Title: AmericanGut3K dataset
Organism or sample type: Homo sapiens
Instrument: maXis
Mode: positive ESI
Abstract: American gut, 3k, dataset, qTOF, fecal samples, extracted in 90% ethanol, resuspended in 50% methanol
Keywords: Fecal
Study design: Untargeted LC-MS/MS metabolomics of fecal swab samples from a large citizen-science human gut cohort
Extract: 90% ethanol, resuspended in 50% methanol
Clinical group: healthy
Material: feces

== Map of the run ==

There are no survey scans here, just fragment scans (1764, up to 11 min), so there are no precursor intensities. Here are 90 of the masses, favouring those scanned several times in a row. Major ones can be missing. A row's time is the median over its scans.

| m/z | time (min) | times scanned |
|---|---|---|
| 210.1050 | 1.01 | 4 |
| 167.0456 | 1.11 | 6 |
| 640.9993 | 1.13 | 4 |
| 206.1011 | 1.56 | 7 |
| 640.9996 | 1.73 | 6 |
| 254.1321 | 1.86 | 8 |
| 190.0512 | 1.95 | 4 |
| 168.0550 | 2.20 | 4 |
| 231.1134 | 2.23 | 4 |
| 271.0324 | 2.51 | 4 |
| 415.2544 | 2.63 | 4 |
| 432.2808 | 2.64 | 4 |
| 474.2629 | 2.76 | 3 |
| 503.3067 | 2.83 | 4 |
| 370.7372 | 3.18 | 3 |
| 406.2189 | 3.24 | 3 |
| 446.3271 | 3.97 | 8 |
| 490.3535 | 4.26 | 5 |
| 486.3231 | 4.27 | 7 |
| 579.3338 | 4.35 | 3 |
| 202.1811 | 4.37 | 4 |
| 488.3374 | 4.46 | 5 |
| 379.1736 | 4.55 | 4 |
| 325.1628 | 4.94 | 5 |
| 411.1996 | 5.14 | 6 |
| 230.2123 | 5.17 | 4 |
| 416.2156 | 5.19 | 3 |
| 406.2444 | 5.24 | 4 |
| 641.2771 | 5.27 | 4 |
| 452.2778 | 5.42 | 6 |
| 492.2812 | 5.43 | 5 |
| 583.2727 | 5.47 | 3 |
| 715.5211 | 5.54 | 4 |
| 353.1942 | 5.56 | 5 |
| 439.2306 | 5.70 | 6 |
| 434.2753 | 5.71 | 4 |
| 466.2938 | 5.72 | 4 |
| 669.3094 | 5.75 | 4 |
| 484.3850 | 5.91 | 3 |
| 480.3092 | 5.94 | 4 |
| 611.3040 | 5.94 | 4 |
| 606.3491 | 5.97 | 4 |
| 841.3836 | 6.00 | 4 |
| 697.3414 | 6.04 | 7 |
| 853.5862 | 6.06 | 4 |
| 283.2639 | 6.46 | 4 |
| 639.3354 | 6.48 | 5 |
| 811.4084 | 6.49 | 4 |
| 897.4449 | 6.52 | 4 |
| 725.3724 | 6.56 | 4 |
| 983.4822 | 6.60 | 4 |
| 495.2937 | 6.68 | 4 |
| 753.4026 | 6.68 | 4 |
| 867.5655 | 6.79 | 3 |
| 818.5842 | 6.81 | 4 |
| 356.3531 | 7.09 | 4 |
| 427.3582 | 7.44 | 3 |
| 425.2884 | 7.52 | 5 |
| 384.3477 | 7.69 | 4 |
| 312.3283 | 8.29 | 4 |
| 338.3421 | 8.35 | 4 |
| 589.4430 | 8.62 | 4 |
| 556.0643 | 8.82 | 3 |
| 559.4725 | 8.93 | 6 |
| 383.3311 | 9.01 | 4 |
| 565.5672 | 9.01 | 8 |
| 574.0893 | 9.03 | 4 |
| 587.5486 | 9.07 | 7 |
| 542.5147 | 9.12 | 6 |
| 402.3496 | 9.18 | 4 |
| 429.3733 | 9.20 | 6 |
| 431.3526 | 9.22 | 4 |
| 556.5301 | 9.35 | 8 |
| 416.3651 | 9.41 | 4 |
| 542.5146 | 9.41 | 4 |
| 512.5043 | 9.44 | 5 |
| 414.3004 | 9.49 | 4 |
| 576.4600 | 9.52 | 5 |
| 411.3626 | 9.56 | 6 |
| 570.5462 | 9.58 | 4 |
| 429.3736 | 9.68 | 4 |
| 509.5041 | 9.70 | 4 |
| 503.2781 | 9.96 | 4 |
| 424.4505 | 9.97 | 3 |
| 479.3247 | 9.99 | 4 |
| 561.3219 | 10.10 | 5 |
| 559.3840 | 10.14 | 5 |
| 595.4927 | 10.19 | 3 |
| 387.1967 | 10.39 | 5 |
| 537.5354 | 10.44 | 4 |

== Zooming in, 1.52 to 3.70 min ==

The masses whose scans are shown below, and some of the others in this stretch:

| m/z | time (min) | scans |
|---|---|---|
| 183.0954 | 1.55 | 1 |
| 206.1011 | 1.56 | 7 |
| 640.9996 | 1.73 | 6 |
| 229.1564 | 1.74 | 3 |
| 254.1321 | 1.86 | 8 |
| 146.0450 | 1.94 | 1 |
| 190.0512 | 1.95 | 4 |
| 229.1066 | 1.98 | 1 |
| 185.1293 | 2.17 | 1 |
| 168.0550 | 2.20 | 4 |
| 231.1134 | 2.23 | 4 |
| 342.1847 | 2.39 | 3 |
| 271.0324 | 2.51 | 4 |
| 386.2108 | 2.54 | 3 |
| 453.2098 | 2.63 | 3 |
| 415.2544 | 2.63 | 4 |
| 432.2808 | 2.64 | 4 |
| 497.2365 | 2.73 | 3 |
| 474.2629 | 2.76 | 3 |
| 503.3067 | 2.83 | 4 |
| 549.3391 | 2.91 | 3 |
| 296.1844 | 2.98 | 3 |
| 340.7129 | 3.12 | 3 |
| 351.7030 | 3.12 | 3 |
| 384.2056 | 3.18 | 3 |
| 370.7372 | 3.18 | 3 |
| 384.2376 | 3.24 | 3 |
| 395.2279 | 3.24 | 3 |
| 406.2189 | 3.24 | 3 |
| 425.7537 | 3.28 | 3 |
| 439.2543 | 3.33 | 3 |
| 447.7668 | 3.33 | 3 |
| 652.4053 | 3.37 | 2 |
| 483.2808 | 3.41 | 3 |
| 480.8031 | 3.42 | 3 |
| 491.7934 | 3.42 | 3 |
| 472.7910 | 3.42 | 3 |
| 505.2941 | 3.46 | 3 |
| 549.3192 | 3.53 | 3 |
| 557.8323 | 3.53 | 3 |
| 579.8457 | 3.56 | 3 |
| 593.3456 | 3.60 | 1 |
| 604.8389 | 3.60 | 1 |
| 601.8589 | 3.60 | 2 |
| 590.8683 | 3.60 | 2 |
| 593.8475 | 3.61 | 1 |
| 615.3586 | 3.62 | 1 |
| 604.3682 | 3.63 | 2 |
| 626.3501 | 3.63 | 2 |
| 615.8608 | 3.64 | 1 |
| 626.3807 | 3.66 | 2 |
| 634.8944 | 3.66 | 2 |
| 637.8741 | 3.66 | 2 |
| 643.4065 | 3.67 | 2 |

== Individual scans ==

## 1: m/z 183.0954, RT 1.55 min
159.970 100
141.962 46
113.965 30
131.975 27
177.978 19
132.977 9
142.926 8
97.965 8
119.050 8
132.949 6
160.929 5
Reads as inorganic or metal-containing ion.

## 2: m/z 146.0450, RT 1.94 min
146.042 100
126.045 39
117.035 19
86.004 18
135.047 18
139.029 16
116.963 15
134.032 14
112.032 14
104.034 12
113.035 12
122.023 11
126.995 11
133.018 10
Neutral losses: C2H2O to 104.034. By mass alone: 104.034 C3H6NO3+. Formula: undetermined. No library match.

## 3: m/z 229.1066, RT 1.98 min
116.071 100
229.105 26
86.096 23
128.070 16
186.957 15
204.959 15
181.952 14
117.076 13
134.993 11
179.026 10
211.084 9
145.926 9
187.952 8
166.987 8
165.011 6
By mass alone: 86.096 C5H12N+. Possible markers: 86.096 (leucine or isoleucine immonium). Formula: undetermined. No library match.

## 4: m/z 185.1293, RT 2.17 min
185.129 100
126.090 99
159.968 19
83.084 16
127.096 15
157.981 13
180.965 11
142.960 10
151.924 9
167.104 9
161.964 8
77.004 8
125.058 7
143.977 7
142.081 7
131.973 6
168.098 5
Tentative composition C9H17N2O2+. A better scan would help confirm this.

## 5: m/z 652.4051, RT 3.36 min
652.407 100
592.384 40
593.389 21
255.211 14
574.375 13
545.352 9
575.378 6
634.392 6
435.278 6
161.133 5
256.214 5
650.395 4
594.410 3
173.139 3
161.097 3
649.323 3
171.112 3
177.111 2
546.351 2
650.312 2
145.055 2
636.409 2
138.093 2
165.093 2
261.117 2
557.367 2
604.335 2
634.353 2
Ion C35H58NO10+, likely [M+H]+ of C35H57NO10; structure open.
Annotated peaks:
  161.097: C11H13O+
  161.133: C12H17+
  255.211: C19H27+
  557.367: C30H53O9+ (C5H5NO lost)
  574.375: C33H52NO7+ (C2H6O3 lost)
  575.378: C30H55O10+ (C5H3N lost)
  592.384: C33H54NO8+ (C2H4O2 lost)
  634.392: C35H56NO9+ (H2O lost)
  652.407: C35H58NO10+ (precursor)
Structure candidates for C35H57NO10 [M+H]+, most likely first:
  CC(=O)OC1CC(CO)CNC12OC1CC3C4CCC5CC(OC6OC(CO)C(O)C(O)C6O)CCC5(C)C4CCC3(C)C1C2C (in silico), p=0.21
  none of these, p=0.79

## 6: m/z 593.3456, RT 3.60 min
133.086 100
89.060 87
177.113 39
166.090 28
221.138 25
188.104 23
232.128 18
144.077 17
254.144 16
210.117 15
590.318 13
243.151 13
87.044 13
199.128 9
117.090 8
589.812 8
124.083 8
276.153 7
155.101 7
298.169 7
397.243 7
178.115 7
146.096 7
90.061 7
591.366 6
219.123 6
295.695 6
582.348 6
By mass alone: 144.077 C5H10N3O2+, 89.060 C4H9O2+, 87.044 C4H7O2+. Possible markers: 89.060 (polyethylene glycol unit). Formula: undetermined. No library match.

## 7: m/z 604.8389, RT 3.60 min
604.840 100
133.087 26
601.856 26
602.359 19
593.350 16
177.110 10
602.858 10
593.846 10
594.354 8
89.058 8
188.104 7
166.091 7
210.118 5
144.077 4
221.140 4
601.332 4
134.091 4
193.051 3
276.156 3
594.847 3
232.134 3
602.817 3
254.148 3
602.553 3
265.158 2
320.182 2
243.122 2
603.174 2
By mass alone: 144.077 C5H10N3O2+. Formula: undetermined. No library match.

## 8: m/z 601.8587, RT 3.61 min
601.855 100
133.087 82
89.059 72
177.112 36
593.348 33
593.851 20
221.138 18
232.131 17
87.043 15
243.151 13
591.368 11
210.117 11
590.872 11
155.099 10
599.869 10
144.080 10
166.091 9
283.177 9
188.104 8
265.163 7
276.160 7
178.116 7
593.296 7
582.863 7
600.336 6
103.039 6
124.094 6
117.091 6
By mass alone: 103.039 C4H7O3+, 89.059 C4H9O2+, 87.043 C4H7O2+. Possible markers: 89.059 (polyethylene glycol unit). Formula: undetermined. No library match.

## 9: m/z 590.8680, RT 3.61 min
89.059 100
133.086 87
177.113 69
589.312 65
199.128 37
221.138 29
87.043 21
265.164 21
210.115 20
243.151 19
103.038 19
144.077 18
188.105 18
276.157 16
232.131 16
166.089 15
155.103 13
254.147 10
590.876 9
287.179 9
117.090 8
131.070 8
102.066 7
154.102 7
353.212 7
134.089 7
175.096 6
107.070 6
By mass alone: 107.070 C4H11O3+, 103.038 C4H7O3+, 89.059 C4H9O2+. Possible markers: 89.059 (polyethylene glycol unit). Formula: undetermined. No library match.

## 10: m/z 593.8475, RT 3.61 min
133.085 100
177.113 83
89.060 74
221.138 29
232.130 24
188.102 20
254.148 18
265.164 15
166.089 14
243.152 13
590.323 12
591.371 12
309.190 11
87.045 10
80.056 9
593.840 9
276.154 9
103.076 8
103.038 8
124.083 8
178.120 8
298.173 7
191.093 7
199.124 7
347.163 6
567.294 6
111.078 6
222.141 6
By mass alone: 103.076 C5H11O2+, 103.038 C4H7O3+, 89.060 C4H9O2+, 87.045 C4H7O2+. Possible markers: 89.060 (polyethylene glycol unit). Formula: undetermined. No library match.

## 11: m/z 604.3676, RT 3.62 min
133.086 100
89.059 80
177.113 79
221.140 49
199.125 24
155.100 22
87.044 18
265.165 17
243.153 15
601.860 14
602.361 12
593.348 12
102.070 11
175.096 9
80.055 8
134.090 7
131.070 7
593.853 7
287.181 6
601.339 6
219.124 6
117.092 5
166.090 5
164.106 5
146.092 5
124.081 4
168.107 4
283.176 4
Tentative composition C30H54NO11+. A better scan would help confirm this.
Annotated peaks:
  87.044: C4H7O2+
  89.059: C4H9O2+
  117.092: C6H13O2+
  131.070: C6H11O3+
  175.096: C8H15O4+
  177.113: C8H17O4+
  219.124: C10H19O5+
  221.140: C13H19NO2+•
  265.165: C12H25O6+
  283.176: C12H27O7+
  287.181: C22H23+

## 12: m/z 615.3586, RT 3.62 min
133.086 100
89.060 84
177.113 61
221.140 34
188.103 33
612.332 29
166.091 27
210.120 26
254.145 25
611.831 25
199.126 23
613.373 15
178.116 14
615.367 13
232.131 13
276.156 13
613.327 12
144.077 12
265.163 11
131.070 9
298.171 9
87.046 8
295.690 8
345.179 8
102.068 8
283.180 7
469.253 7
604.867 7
Tentative composition C28H55O14+. This ion alone may not settle the call.
Annotated peaks:
  89.060: C4H9O2+
  131.070: C6H11O3+
  177.113: C8H17O4+
  221.140: C10H21O5+

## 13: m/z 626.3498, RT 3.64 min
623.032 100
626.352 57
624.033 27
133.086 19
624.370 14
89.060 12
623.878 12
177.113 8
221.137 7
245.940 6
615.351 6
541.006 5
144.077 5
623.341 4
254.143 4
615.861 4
Tentative composition C30H53NNaO11+. This ion alone may not settle the call. Much of the strong signal is not assigned to this ion.

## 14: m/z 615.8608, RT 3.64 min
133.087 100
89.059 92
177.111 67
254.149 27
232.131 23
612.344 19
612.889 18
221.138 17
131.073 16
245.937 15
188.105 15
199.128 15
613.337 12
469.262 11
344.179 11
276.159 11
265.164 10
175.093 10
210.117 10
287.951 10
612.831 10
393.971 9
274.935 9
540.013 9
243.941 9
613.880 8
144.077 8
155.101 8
By mass alone: 144.077 C5H10N3O2+, 89.059 C4H9O2+. Possible markers: 89.059 (polyethylene glycol unit). Formula: undetermined. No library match.

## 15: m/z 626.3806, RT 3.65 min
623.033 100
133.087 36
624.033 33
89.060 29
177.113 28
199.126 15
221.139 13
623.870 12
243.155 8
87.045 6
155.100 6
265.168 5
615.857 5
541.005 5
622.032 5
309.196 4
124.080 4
By mass alone: 89.060 C4H9O2+, 87.045 C4H7O2+. Possible markers: 89.060 (polyethylene glycol unit). Formula: undetermined. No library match.

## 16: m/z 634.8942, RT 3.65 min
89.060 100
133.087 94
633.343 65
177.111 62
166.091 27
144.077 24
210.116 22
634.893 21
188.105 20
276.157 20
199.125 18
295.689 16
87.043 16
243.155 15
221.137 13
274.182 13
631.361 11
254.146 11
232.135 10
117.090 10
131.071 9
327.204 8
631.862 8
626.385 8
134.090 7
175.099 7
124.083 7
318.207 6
By mass alone: 131.071 C6H11O3+, 89.060 C4H9O2+. Possible markers: 89.060 (polyethylene glycol unit). Formula: undetermined. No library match.

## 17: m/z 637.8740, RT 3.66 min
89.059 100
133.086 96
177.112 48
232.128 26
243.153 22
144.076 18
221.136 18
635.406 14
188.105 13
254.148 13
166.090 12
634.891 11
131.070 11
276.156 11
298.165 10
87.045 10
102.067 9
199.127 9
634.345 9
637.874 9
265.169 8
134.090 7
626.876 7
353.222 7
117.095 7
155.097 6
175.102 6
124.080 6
By mass alone: 144.076 C5H10N3O2+, 89.059 C4H9O2+, 87.045 C4H7O2+. Possible markers: 89.059 (polyethylene glycol unit). Formula: undetermined. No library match.

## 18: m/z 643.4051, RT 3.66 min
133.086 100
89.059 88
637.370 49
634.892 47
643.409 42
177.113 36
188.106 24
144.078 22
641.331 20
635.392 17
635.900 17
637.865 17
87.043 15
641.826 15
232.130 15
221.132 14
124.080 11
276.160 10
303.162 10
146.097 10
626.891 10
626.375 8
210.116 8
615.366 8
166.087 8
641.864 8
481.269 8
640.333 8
By mass alone: 166.087 C9H12NO2+, 146.097 C10H12N+, 89.059 C4H9O2+, 87.043 C4H7O2+. Possible markers: 89.059 (polyethylene glycol unit). Formula: undetermined. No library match.

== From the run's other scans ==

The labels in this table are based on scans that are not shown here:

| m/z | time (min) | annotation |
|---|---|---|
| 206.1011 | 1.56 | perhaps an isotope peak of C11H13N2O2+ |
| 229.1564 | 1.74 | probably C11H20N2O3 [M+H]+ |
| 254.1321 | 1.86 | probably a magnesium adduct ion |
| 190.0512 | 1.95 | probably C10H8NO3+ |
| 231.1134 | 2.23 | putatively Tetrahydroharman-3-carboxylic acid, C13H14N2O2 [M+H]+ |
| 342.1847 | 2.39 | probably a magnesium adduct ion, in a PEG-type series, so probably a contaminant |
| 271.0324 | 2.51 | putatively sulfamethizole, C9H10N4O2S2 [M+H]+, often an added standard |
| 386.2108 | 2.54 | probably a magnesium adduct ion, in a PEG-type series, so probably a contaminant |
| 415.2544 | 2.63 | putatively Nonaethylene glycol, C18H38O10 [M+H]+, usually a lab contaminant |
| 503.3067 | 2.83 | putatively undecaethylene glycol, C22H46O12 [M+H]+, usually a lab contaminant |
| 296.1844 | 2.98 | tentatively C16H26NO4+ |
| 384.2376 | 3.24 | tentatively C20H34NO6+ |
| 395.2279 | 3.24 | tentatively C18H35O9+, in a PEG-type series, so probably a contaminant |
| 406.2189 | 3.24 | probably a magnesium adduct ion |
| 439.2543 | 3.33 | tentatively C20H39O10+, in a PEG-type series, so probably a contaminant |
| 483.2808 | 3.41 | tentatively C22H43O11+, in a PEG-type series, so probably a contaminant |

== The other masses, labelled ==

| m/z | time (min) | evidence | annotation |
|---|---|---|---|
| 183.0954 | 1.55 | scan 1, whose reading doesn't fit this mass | unassigned |
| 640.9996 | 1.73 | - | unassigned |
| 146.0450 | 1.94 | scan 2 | unassigned |
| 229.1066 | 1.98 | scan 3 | unassigned |
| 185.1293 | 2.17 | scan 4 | tentatively C9H17N2O2+ |
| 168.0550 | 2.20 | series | likely an ethoxylated polymer, in a series 44.026 Da apart in neutral mass |
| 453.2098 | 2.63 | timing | probably [M+K]+ of the molecule that gives 415.2544 (putatively Nonaethylene glycol), usually a lab contaminant |
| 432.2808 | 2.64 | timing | probably [M+NH4]+ of the molecule that gives 415.2544 (putatively Nonaethylene glycol), usually a lab contaminant |
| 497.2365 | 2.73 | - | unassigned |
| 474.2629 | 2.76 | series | likely an ethoxylated polymer, in a series 44.026 Da apart in neutral mass |
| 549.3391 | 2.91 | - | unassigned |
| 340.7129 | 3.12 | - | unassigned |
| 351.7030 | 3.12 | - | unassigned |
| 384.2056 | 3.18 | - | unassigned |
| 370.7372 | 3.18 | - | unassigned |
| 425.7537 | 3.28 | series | likely an ethoxylated polymer, in a series 44.026 Da apart in neutral mass |
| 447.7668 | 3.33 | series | likely an ethoxylated polymer, in a series 44.026 Da apart in neutral mass |
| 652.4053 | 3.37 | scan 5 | probably C35H57NO10 [M+H]+ |
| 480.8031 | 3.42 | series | likely an ethoxylated polymer, in a series 44.026 Da apart in neutral mass |
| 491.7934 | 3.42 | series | likely an ethoxylated polymer, in a series 44.026 Da apart in neutral mass |
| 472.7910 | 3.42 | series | likely an ethoxylated polymer, in a series 44.026 Da apart in neutral mass |
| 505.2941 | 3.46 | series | likely an ethoxylated polymer, in a series 44.026 Da apart in neutral mass |
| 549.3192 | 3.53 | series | likely an ethoxylated polymer, in a series 44.026 Da apart in neutral mass |
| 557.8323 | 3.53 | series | likely an ethoxylated polymer, in a series 44.026 Da apart in neutral mass |
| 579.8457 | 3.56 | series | likely an ethoxylated polymer, in a series 44.026 Da apart in neutral mass |
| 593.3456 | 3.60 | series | likely an ethoxylated polymer, in a series 44.026 Da apart in neutral mass |
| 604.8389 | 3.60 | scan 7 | unassigned |
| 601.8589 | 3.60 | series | likely an ethoxylated polymer, in a series 44.026 Da apart in neutral mass |
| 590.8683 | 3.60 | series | likely an ethoxylated polymer, in a series 44.026 Da apart in neutral mass |
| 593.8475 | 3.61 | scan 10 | unassigned |
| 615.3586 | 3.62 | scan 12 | tentatively C28H55O14+, in a PEG-type series, so probably a contaminant |
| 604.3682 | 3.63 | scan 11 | tentatively C30H54NO11+, in a PEG-type series, so probably a contaminant |
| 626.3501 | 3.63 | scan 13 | tentatively C30H53NNaO11+ (the spectrum may be mixed) |
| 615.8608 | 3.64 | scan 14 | unassigned |
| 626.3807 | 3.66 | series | likely an ethoxylated polymer, in a series 44.026 Da apart in neutral mass |
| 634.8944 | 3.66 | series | likely an ethoxylated polymer, in a series 44.026 Da apart in neutral mass |
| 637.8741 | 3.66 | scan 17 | unassigned |
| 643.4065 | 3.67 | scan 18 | unassigned |

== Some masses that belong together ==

- At 2.63 min, 3 masses probably come from one molecule, putatively Nonaethylene glycol (C18H38O10), usually a lab contaminant: 415.2544 [M+H]+, 432.2808 [M+NH4]+ and 453.2098 [M+K]+.